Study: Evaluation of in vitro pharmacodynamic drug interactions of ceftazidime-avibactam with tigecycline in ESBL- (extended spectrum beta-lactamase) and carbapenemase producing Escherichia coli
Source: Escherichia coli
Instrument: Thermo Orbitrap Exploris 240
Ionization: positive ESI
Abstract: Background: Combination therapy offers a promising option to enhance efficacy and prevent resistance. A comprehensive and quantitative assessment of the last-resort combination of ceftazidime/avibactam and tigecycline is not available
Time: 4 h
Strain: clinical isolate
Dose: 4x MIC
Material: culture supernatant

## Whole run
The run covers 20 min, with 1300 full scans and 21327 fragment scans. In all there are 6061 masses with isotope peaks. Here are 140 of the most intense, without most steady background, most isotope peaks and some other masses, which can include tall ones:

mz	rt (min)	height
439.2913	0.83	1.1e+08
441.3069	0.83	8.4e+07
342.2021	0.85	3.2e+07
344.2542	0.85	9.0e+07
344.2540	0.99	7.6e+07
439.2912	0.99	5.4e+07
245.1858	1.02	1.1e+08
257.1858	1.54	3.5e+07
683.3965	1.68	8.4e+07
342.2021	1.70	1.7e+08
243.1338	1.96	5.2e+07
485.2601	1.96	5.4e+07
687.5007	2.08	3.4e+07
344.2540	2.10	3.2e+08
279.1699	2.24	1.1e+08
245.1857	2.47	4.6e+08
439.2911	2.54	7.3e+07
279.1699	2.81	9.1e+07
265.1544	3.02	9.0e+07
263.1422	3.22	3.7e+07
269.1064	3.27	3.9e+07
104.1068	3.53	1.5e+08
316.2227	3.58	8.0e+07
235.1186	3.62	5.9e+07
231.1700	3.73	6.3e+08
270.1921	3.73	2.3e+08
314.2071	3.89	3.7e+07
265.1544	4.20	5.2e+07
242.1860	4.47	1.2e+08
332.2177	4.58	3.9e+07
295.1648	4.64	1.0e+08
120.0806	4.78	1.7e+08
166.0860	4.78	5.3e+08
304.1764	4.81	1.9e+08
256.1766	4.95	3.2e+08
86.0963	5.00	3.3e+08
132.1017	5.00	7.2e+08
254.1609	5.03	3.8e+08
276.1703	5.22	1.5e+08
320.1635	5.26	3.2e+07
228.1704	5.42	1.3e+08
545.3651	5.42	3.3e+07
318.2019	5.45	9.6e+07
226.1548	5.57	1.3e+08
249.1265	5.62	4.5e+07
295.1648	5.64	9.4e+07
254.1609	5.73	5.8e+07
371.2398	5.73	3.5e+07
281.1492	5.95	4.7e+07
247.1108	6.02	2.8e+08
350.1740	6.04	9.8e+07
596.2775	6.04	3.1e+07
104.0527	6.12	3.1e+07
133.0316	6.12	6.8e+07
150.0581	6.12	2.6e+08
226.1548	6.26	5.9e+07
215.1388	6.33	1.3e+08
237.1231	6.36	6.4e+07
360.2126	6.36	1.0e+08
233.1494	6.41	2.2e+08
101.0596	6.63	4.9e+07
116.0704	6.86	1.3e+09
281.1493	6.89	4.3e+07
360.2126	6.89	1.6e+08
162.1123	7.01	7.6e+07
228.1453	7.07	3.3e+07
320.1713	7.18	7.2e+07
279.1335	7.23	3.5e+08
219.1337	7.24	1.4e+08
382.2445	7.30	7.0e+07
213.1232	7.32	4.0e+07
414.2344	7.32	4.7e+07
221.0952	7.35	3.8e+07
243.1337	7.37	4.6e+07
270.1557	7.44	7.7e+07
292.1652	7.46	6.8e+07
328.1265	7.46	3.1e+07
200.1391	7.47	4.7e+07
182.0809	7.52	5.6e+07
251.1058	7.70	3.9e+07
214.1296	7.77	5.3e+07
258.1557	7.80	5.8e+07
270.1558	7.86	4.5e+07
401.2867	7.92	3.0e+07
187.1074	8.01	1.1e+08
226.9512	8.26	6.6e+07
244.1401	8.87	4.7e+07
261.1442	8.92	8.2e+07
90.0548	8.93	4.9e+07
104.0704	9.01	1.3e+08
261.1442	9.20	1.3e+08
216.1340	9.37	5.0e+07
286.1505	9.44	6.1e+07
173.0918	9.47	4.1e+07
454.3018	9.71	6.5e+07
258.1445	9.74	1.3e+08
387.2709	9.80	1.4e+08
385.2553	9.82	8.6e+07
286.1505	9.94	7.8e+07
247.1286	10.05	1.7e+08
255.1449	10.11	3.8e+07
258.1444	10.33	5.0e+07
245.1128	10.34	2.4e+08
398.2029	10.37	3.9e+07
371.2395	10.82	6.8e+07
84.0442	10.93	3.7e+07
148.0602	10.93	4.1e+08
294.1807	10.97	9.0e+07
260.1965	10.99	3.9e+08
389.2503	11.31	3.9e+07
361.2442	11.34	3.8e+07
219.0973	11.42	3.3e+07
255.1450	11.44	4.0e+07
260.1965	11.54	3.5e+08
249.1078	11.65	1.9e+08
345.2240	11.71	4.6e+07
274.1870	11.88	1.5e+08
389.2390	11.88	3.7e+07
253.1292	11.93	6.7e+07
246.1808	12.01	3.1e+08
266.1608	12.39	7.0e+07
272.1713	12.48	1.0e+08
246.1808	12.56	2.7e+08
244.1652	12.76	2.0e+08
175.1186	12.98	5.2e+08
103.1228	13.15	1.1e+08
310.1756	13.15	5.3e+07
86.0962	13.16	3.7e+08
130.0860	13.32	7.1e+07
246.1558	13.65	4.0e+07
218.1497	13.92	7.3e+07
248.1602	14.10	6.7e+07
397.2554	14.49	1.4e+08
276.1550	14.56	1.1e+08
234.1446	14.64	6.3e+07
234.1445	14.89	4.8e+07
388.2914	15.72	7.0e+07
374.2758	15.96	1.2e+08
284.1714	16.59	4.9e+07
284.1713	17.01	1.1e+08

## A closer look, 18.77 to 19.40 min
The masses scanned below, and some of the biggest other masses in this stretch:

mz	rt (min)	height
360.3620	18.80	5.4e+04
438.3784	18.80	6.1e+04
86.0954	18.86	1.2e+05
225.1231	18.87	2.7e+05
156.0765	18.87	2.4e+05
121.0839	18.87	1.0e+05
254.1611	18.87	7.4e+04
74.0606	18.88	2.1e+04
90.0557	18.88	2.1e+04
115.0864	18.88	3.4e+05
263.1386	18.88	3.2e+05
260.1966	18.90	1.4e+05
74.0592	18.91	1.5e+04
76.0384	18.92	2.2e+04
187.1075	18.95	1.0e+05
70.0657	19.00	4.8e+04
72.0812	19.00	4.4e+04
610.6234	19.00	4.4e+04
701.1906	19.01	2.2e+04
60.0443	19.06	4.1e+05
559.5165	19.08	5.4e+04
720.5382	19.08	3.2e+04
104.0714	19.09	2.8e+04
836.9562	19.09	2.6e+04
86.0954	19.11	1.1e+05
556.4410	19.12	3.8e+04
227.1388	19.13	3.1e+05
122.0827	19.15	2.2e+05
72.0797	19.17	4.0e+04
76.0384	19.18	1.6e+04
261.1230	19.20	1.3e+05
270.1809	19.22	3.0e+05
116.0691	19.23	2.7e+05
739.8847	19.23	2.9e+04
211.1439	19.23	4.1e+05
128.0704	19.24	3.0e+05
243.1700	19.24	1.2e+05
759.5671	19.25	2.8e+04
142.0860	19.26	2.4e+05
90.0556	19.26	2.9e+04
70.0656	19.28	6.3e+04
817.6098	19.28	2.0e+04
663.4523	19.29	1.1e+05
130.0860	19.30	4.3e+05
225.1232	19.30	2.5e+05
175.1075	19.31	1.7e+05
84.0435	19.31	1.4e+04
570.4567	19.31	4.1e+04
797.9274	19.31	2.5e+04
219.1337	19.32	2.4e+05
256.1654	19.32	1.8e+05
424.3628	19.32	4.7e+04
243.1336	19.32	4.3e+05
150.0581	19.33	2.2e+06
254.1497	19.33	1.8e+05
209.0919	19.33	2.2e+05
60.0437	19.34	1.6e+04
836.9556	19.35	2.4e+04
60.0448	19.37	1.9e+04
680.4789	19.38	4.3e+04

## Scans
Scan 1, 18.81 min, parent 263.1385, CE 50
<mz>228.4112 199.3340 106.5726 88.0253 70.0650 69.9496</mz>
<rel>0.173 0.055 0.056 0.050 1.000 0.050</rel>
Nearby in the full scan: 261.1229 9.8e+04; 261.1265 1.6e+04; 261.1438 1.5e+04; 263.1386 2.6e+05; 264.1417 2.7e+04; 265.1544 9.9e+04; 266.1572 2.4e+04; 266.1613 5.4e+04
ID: Ion C14H19N2O3+, likely [M+H]+ of C14H18N2O3; structure open. A better scan would help confirm this.
Peak assignments: 70.0650: C4H8N+ (C10H11NO3 lost)
Candidates for C14H18N2O3 [M+H]+, with the chance of each: 0.24 Prolylyphenylalanine, O=C(O)C(Cc1ccccc1)NC(=O)C1CCCN1 | 0.76 other

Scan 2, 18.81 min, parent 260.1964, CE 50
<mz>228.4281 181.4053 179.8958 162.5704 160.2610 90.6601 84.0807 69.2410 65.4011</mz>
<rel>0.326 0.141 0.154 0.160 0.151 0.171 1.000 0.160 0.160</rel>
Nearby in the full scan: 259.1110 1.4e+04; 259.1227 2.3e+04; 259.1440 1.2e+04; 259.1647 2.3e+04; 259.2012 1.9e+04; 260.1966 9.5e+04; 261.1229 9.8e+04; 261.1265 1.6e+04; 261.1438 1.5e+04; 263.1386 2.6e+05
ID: The ion is C12H26N3O3+. A better scan would help confirm this. Much of the strong signal is not assigned to this ion.

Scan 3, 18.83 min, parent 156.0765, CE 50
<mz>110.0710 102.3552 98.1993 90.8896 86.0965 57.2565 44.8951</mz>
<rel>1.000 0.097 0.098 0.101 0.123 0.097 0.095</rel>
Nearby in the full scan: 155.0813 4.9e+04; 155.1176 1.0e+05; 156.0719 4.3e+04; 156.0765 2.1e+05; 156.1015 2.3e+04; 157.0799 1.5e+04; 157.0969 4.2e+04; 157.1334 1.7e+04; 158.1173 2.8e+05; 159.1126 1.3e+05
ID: Ion C6H10N3O2+, likely [M+H]+ of C6H9N3O2; structure open.
Peak assignments: 110.0710: C5H8N3+ (CH2O2 lost)
Candidates for C6H9N3O2 [M+H]+, with the chance of each: 0.37 histidine, NC(Cc1c[nH]cn1)C(=O)O | 0.63 other

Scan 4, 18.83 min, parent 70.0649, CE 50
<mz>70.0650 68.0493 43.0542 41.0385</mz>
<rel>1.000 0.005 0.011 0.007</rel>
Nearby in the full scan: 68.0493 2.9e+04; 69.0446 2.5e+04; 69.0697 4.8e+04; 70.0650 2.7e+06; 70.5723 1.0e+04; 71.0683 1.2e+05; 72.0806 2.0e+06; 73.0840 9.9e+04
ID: The ion is C4H8N+.
Peak assignments: 70.0650: precursor | 43.0542: C3H7+ (HCN lost) | 41.0385: C3H5+ (CH3N lost)

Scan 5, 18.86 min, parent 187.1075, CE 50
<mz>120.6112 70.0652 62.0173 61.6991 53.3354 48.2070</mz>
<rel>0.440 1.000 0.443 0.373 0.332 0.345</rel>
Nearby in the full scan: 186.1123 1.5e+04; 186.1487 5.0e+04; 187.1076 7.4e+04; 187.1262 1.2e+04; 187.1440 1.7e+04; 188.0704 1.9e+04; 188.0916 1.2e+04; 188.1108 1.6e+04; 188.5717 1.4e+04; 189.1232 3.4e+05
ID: The ion is C8H15N2O3+. A better scan would help confirm this. Much of the strong signal is not assigned to this ion.

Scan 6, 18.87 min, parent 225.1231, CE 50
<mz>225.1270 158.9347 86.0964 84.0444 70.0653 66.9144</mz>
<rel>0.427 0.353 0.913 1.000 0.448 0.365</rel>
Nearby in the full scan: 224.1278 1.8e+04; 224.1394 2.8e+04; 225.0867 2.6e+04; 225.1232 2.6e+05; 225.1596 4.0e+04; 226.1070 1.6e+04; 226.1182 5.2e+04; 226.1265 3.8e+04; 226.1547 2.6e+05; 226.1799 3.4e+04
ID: Ion C11H17N2O3+, likely [M+H]+ of C11H16N2O3; structure open. Likely class: Carboxylic acids and derivatives.
Peak assignments: 86.0964: C5H12N+ (C6H5NO3 lost) | 84.0444: C4H6NO+ (C7H11NO2 lost) | 70.0653: C4H8N+ (C7H9NO3 lost)
Candidates for C11H18N2O4 [M+H-H2O]+, with the chance of each: 0.16 Pyroglutamylleucine, CC(C)CC(NC(=O)C1CCC(=O)N1)C(=O)O | 0.84 other

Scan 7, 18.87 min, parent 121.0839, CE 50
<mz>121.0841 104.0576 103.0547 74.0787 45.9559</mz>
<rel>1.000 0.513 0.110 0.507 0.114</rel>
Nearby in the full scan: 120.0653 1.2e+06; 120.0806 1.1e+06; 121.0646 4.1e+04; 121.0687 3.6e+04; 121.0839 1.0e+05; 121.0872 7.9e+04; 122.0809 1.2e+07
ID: The ion is C8H10N+. The selected precursor is its M+1 isotope peak. The spectrum may be mixed.

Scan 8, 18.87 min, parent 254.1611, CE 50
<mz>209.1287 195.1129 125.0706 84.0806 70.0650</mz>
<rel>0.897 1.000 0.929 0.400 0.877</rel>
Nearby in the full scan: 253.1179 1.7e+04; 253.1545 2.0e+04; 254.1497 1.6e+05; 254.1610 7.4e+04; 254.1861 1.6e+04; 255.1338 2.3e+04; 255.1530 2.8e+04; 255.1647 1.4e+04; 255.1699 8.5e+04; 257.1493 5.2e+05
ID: Best ion formula, uncertain: C11H20N5O2+. The call may need more than this one scan. The spectrum may be mixed.
Peak assignments: 195.1129: C10H15N2O2+ (CH5N3 lost) | 125.0706: C6H9N2O+ (C5H11N3O lost) | 84.0806: C5H10N+ (C6H10N4O2 lost) | 70.0650: C4H8N+ (C7H12N4O2 lost)
Candidates for C11H19N5O2 [M+H]+, with the chance of each: 0.35 Verpacamide A, NC(N)=NCCCC1NC(=O)C2CCCN2C1=O | 0.65 other

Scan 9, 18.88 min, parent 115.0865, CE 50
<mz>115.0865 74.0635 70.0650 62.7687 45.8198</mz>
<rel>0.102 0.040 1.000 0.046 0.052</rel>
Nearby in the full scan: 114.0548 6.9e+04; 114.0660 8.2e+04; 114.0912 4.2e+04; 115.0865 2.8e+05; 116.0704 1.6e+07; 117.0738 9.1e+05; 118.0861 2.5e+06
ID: Ion C5H11N2O+, likely [M+H]+ of C5H10N2O; structure open. A better scan would help confirm this.
Peak assignments: 115.0865: precursor | 70.0650: C4H8N+ (CH3NO lost)
Candidates for C5H10N2O [M+H]+, with the chance of each: 0.29 prolinamide, NC(=O)C1CCCN1 | 0.03 3-aminopiperidin-2-one, NC1CCCNC1=O | 0.68 other

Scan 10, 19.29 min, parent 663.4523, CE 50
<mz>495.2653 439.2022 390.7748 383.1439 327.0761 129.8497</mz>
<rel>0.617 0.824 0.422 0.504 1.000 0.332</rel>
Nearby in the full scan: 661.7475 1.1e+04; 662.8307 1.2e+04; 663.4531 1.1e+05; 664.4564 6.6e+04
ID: The ion is C42H64O4P+. A better scan would help confirm this.

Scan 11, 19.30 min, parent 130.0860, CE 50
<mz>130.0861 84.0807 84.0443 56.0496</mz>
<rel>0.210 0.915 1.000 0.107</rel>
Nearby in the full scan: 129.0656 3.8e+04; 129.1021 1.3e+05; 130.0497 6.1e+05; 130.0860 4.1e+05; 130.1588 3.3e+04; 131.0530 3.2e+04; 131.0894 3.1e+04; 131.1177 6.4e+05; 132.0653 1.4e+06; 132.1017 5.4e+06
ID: Tentatively Pipecolic acid, O=C(O)C1CCCCN1 (C6H11NO2, [M+H]+). Likely class: Carboxylic acids and derivatives. The spectrum may be mixed.
Peak assignments: 130.0861: precursor | 84.0807: C5H10N+ (CH2O2 lost) | 84.0443: C4H6NO+ (C2H6O lost) | 56.0496: C3H6N+ (C3H6O2 lost)
Candidates for C6H11NO2 [M+H]+, with the chance of each: 0.70 Pipecolic acid, O=C(O)C1CCCCN1 | 0.30 other

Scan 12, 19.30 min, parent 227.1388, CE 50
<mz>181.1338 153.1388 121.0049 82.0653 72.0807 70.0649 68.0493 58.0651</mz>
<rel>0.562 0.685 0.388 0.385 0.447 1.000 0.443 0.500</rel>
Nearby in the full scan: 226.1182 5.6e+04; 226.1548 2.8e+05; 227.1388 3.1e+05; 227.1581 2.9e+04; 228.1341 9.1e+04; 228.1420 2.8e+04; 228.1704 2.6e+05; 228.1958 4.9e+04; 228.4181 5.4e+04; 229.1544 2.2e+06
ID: Ion C11H19N2O3+, likely [M+H]+ of C11H18N2O3; structure open. Likely class: Carboxylic acids and derivatives.
Peak assignments: 181.1338: C10H17N2O+ (CH2O2 lost) | 153.1388: C9H17N2+ (C2H2O3 lost) | 82.0653: C5H8N+ (C6H11NO3 lost) | 72.0807: C4H10N+ (C7H9NO3 lost) | 70.0649: C4H8N+ (C7H11NO3 lost) | 68.0493: C4H6N+ (C7H13NO3 lost) | 58.0651: C3H8N+ (C8H11NO3 lost)
Candidates for C11H18N2O3 [M+H]+, with the chance of each: 0.12 cyclo(L-Leu-L-4-Hyp), CC(C)CC1NC(=O)C2CC(O)CN2C1=O | 0.10 CC(C)CC1NC(=O)C2C(O)CCN2C1=O | 0.07 CCC(C)C1NC(=O)C2C(O)CCN2C1=O | 0.04 CCC(C)C1NC(=O)C2CCC(O)N2C1=O | 0.04 Staphyloamide A, CCC(C)C1NC(=O)C2(O)CCCN2C1=O | 0.63 other

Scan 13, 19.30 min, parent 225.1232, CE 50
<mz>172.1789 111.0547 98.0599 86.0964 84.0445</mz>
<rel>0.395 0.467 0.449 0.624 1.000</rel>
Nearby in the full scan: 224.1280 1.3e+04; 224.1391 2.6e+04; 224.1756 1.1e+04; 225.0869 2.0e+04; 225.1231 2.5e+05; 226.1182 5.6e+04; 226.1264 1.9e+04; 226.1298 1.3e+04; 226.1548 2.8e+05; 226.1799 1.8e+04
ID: The ion is C11H17N2O3+.
Peak assignments: 111.0547: C5H7N2O+ (C6H10O2 lost) | 98.0599: C5H8NO+ (C6H9NO2 lost) | 86.0964: C5H12N+ (C6H5NO3 lost) | 84.0445: C4H6NO+ (C7H11NO2 lost)

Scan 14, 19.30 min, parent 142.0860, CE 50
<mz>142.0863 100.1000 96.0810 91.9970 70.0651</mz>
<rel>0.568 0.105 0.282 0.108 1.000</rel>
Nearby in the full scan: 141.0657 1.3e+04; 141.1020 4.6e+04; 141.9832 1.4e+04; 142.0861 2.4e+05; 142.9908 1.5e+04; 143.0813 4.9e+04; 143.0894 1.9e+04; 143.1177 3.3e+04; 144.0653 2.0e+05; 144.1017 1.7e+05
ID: The ion is C7H12NO2+.
Peak assignments: 142.0863: precursor | 96.0810: C6H10N+ (CH2O2 lost) | 70.0651: C4H8N+ (C3H4O2 lost)

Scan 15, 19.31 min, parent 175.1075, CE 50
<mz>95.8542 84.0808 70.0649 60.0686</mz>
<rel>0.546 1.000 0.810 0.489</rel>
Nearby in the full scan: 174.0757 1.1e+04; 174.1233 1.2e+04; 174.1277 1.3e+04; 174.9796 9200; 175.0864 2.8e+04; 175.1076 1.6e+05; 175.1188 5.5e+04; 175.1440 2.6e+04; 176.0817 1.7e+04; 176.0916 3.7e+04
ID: Ion C7H15N2O3+, likely [M+H]+ of C7H14N2O3; structure open.
Peak assignments: 84.0808: C5H10N+ (C2H5NO3 lost) | 70.0649: C4H8N+ (C3H7NO3 lost)

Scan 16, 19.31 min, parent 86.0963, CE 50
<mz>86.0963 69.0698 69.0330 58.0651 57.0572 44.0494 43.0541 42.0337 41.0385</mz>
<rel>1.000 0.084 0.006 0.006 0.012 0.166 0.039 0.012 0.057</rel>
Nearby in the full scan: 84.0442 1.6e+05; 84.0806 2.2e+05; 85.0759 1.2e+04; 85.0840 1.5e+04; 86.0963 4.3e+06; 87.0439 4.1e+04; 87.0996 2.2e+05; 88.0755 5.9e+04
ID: The ion is C5H12N+.
Peak assignments: 86.0963: precursor | 69.0698: C5H9+ (NH3 lost) | 44.0494: C2H6N+ (C3H6 lost) | 43.0541: C3H7+ (C2H5N lost) | 42.0337: C2H4N+ (C3H8 lost) | 41.0385: C3H5+ (C2H7N lost)

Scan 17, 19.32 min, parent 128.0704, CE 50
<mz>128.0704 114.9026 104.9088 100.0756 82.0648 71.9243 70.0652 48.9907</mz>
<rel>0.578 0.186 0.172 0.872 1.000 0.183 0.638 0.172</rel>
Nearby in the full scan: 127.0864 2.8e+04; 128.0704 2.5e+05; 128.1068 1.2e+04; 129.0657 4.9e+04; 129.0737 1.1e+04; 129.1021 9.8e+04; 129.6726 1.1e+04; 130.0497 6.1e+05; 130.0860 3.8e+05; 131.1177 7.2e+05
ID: The ion is C6H10NO2+.
Peak assignments: 128.0704: precursor | 100.0756: C5H10NO+ (CO lost) | 82.0648: C5H8N+ (CH2O2 lost) | 70.0652: C4H8N+ (C2H2O2 lost)
Candidates for C6H9NO2 [M+H]+, with the chance of each: 0.21 5,6,7,7a-tetrahydro-3H-pyrrolo[1,2-c][1,3]oxazol-1-one, O=C1OCN2CCCC12 | 0.79 other

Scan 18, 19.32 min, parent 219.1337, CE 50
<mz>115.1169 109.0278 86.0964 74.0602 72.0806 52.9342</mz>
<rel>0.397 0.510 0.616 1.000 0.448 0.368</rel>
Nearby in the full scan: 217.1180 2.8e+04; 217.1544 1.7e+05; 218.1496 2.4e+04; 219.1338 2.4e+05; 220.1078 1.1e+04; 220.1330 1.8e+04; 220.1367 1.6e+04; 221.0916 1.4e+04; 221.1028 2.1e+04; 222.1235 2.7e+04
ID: Ion C9H19N2O4+, likely [M+H]+ of C9H18N2O4; structure open. Likely class: Carboxylic acids and derivatives.
Peak assignments: 109.0278: C6H5O2+ | 86.0964: C5H12N+ (C4H7NO4 lost) | 74.0602: C3H8NO+ (C6H11NO3 lost) | 72.0806: C4H10N+ (C5H9NO4 lost)
Candidates for C9H18N2O4 [M+H]+, with the chance of each: 0.14 valylthreonine, CC(C)C(N)C(=O)NC(C(=O)O)C(C)O | 0.86 other

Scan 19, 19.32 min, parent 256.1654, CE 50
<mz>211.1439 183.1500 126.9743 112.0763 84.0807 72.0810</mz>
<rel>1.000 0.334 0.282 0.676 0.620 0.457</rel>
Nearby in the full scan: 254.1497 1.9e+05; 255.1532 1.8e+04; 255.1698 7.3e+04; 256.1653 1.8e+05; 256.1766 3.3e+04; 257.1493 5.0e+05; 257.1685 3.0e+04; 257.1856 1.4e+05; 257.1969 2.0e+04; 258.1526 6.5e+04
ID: The ion is C12H22N3O3+. Likely class: Carboxylic acids and derivatives.
Peak assignments: 211.1439: C11H19N2O2+ (CH3NO lost) | 183.1500: C10H19N2O+ (C2H3NO2 lost) | 112.0763: C6H10NO+ (C6H12N2O2 lost) | 84.0807: C5H10N+ (C7H12N2O3 lost) | 72.0810: C4H10N+ (C8H12N2O3 lost)

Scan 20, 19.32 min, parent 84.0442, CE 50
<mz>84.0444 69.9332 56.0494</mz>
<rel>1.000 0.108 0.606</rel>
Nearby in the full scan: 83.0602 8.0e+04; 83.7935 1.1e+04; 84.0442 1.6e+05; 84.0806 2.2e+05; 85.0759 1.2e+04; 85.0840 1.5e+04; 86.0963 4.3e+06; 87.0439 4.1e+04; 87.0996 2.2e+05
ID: The ion is C4H6NO+. A better scan would help confirm this. The spectrum may be mixed.
Peak assignments: 84.0444: precursor | 56.0494: C3H6N+ (CO lost)

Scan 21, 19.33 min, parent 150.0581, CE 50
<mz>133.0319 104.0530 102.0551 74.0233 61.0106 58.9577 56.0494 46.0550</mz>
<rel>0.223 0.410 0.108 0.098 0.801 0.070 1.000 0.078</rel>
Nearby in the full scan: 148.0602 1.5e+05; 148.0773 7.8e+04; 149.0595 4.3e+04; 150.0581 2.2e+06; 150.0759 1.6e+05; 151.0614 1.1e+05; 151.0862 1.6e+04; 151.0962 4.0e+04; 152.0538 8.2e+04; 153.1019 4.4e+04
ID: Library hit: Methionine; C5H11NO2S; [M+H]+; OC(=O)C(N)CCSC. Compound class: Organic acids and derivatives > Carboxylic acids and derivatives.
Peak assignments: 133.0319: C5H9O2S+ (NH3 lost) | 104.0530: C4H10NS+ (CH2O2 lost) | 102.0551: C4H8NO2+ (CH4S lost) | 61.0106: C2H5S+ (C3H7NO2 lost) | 56.0494: C3H6N+ (C2H6O2S lost)

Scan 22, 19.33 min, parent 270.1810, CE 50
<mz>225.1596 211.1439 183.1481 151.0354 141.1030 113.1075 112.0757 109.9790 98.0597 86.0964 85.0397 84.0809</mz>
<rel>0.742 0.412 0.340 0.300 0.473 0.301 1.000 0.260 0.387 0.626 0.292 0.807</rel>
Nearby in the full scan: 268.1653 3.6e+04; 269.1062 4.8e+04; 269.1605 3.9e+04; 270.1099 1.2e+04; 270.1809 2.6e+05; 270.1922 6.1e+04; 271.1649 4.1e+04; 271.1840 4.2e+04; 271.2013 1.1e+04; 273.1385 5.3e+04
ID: The ion is C13H24N3O3+. Likely class: Carboxylic acids and derivatives.
Peak assignments: 225.1596: C12H21N2O2+ (CH3NO lost) | 211.1439: C11H19N2O2+ (C2H5NO lost) | 183.1481: C10H19N2O+ (C3H5NO2 lost) | 141.1030: C7H13N2O+ (C6H11NO2 lost) | 113.1075: C6H13N2+ (C7H11NO3 lost) | 112.0757: C6H10NO+ (C7H14N2O2 lost) | 98.0597: C5H8NO+ (C8H16N2O2 lost) | 86.0964: C5H12N+ (C8H12N2O3 lost) | 85.0397: C3H5N2O+ (C10H19NO2 lost) | 84.0809: C5H10N+ (C8H14N2O3 lost)

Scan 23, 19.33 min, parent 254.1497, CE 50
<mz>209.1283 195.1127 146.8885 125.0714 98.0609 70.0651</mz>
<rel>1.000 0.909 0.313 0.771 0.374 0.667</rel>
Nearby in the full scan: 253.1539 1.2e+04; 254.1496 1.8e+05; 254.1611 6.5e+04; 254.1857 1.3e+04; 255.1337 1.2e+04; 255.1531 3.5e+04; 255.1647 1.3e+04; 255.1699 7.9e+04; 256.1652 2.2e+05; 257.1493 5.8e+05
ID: Best ion formula, uncertain: C12H20N3O3+.
Peak assignments: 209.1283: C11H17N2O2+ (CH3NO lost) | 195.1127: C10H15N2O2+ (C2H5NO lost) | 125.0714: C6H9N2O+ (C6H11NO2 lost) | 98.0609: C5H8NO+ (C7H12N2O2 lost) | 70.0651: C4H8N+ (C8H12N2O3 lost)

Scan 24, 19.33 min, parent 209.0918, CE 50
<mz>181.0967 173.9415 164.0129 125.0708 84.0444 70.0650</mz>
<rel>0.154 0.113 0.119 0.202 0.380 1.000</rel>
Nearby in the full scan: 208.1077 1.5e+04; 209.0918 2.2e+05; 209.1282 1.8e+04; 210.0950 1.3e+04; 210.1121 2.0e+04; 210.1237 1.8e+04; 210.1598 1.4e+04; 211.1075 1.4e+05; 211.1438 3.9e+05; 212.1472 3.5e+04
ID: The ion is C10H13N2O3+. Likely class: Carboxylic acids and derivatives.
Peak assignments: 181.0967: C9H13N2O2+ (CO lost) | 125.0708: C6H9N2O+ (C4H4O2 lost) | 84.0444: C4H6NO+ (C6H7NO2 lost) | 70.0650: C4H8N+ (C6H5NO3 lost)
Candidates, with the chance of each: 0.21 1,7-diazatricyclo[7.3.0.03,7]dodecane-2,6,8-trione, O=C1C2CCC(=O)N2C(=O)C2CCCN12 as [M+H]+ | 0.10 Cyclo(Pro-Glu), O=C(O)CCC1NC(=O)C2CCCN2C1=O as [M+H-H2O]+ | 0.06 PyroGlu-Pro, O=C1CCC(C(=O)N2CCCC2C(=O)O)N1 as [M+H-H2O]+ | 0.63 other

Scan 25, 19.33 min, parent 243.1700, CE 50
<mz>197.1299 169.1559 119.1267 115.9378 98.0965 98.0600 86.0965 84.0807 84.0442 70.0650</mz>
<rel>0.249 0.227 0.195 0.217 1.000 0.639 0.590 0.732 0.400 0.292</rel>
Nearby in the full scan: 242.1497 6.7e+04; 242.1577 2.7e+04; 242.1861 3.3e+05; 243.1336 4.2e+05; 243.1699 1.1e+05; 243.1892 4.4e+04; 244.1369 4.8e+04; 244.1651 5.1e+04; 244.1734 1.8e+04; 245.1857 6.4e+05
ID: The ion is C12H23N2O3+.
Peak assignments: 98.0965: C6H12N+ (C6H11NO3 lost) | 98.0600: C5H8NO+ (C7H15NO2 lost) | 86.0965: C5H12N+ (C7H11NO3 lost) | 84.0807: C5H10N+ (C7H13NO3 lost) | 84.0442: C4H6NO+ (C8H17NO2 lost) | 70.0650: C4H8N+ (C8H15NO3 lost)

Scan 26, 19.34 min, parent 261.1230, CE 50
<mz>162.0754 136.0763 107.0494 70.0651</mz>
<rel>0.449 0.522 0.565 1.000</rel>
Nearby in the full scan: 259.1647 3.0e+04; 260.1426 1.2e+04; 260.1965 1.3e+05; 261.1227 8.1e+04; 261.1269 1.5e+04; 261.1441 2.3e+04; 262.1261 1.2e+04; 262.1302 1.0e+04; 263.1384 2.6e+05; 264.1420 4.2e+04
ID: [M+H]+ of C14H16N2O3; a weak lead is cyclo(tyrosyl-prolyl), O=C1NC(Cc2ccc(O)cc2)C(=O)N2CCCC12 or something close to it.
Peak assignments: 136.0763: C8H10NO+ (C6H7NO2 lost) | 107.0494: C7H7O+ (C7H10N2O2 lost) | 70.0651: C4H8N+ (C10H9NO3 lost)

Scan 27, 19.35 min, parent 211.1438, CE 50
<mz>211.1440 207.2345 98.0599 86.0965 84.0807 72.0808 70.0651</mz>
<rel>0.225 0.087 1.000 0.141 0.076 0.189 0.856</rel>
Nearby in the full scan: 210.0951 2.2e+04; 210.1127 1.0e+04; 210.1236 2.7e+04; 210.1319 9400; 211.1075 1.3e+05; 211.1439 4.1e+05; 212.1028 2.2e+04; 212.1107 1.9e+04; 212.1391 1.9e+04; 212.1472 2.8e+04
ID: The ion is C11H19N2O2+.
Peak assignments: 211.1440: precursor | 98.0599: C5H8NO+ (C6H11NO lost) | 86.0965: C5H12N+ (C6H7NO2 lost) | 84.0807: C5H10N+ (C6H9NO2 lost) | 72.0808: C4H10N+ (C7H9NO2 lost) | 70.0651: C4H8N+ (C7H11NO2 lost)

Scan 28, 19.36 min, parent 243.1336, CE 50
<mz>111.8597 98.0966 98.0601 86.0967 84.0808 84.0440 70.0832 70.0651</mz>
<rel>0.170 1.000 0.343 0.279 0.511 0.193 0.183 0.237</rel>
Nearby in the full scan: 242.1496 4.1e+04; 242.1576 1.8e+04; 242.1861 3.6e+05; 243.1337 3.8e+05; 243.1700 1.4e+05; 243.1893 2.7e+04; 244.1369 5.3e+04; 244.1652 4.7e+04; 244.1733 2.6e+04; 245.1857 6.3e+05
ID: The ion is C11H19N2O4+.
Peak assignments: 98.0966: C6H12N+ (C5H7NO4 lost) | 98.0601: C5H8NO+ (C6H11NO3 lost) | 86.0967: C5H12N+ (C6H7NO4 lost) | 84.0808: C5H10N+ (C6H9NO4 lost) | 84.0440: C4H6NO+ (C7H13NO3 lost) | 70.0651: C4H8N+ (C7H11NO4 lost)

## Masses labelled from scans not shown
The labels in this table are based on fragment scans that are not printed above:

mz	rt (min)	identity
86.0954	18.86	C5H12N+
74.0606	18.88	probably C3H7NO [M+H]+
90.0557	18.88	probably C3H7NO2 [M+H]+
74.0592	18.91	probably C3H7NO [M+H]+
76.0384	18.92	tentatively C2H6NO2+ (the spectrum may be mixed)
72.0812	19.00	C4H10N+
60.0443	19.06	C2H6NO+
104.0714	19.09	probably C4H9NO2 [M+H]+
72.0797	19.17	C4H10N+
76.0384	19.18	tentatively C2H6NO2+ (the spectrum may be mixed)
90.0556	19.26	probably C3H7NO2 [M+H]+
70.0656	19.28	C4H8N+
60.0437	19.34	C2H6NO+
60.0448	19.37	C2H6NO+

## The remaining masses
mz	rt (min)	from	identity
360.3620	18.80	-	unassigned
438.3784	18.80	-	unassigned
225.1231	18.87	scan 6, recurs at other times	probably C11H16N2O3 [M+H]+ (perhaps background, or a peak's tail)
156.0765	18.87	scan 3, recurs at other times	probably C6H9N3O2 [M+H]+ (perhaps background, or a peak's tail)
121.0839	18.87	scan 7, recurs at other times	perhaps an isotope peak of C8H10N+ (perhaps background, or a peak's tail)
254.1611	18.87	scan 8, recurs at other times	tentatively C11H20N5O2+ (the spectrum may be mixed) (perhaps background, or a peak's tail)
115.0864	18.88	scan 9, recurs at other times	probably C5H10N2O [M+H]+ (perhaps background, or a peak's tail)
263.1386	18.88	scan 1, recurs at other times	probably C14H18N2O3 [M+H]+ (perhaps background, or a peak's tail)
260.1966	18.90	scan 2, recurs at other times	probably C12H26N3O3+ (the spectrum may be mixed) (perhaps background, or a peak's tail)
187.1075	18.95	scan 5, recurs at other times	probably C8H15N2O3+ (the spectrum may be mixed) (perhaps background, or a peak's tail)
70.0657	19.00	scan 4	C4H8N+
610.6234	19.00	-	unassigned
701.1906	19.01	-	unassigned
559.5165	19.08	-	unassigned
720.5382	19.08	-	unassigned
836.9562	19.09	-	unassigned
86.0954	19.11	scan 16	C5H12N+
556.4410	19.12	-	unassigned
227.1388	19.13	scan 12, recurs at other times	probably C11H18N2O3 [M+H]+ (perhaps background, or a peak's tail)
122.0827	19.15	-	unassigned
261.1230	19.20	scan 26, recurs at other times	tentatively cyclo(tyrosyl-prolyl) or an isomer, C14H16N2O3 [M+H]+ (perhaps background, or a peak's tail)
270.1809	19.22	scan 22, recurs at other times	C13H24N3O3+ (perhaps background, or a peak's tail)
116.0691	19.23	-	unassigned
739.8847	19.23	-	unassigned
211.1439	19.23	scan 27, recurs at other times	C11H19N2O2+ (perhaps background, or a peak's tail)
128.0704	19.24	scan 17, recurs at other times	C6H10NO2+ (perhaps background, or a peak's tail)
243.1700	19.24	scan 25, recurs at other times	C12H23N2O3+ (perhaps background, or a peak's tail)
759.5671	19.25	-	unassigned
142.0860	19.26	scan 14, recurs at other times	C7H12NO2+ (perhaps background, or a peak's tail)
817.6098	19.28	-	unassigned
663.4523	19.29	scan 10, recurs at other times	probably C42H64O4P+ (perhaps background, or a peak's tail)
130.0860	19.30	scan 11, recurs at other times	tentatively Pipecolic acid, C6H11NO2 [M+H]+ (the spectrum may be mixed) (perhaps background, or a peak's tail)
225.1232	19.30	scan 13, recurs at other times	C11H17N2O3+ (perhaps background, or a peak's tail)
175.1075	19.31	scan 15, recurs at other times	probably C7H14N2O3 [M+H]+ (perhaps background, or a peak's tail)
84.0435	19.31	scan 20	probably C4H6NO+ (the spectrum may be mixed)
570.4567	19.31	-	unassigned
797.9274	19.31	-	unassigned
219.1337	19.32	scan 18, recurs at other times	probably C9H18N2O4 [M+H]+ (perhaps background, or a peak's tail)
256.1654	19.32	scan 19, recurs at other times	C12H22N3O3+ (perhaps background, or a peak's tail)
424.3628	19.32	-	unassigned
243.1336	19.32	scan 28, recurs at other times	C11H19N2O4+ (perhaps background, or a peak's tail)
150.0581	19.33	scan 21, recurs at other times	putatively Methionine, C5H11NO2S [M+H]+ (perhaps background, or a peak's tail)
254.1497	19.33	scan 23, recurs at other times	tentatively C12H20N3O3+ (perhaps background, or a peak's tail)
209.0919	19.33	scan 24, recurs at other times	C10H13N2O3+ (perhaps background, or a peak's tail)
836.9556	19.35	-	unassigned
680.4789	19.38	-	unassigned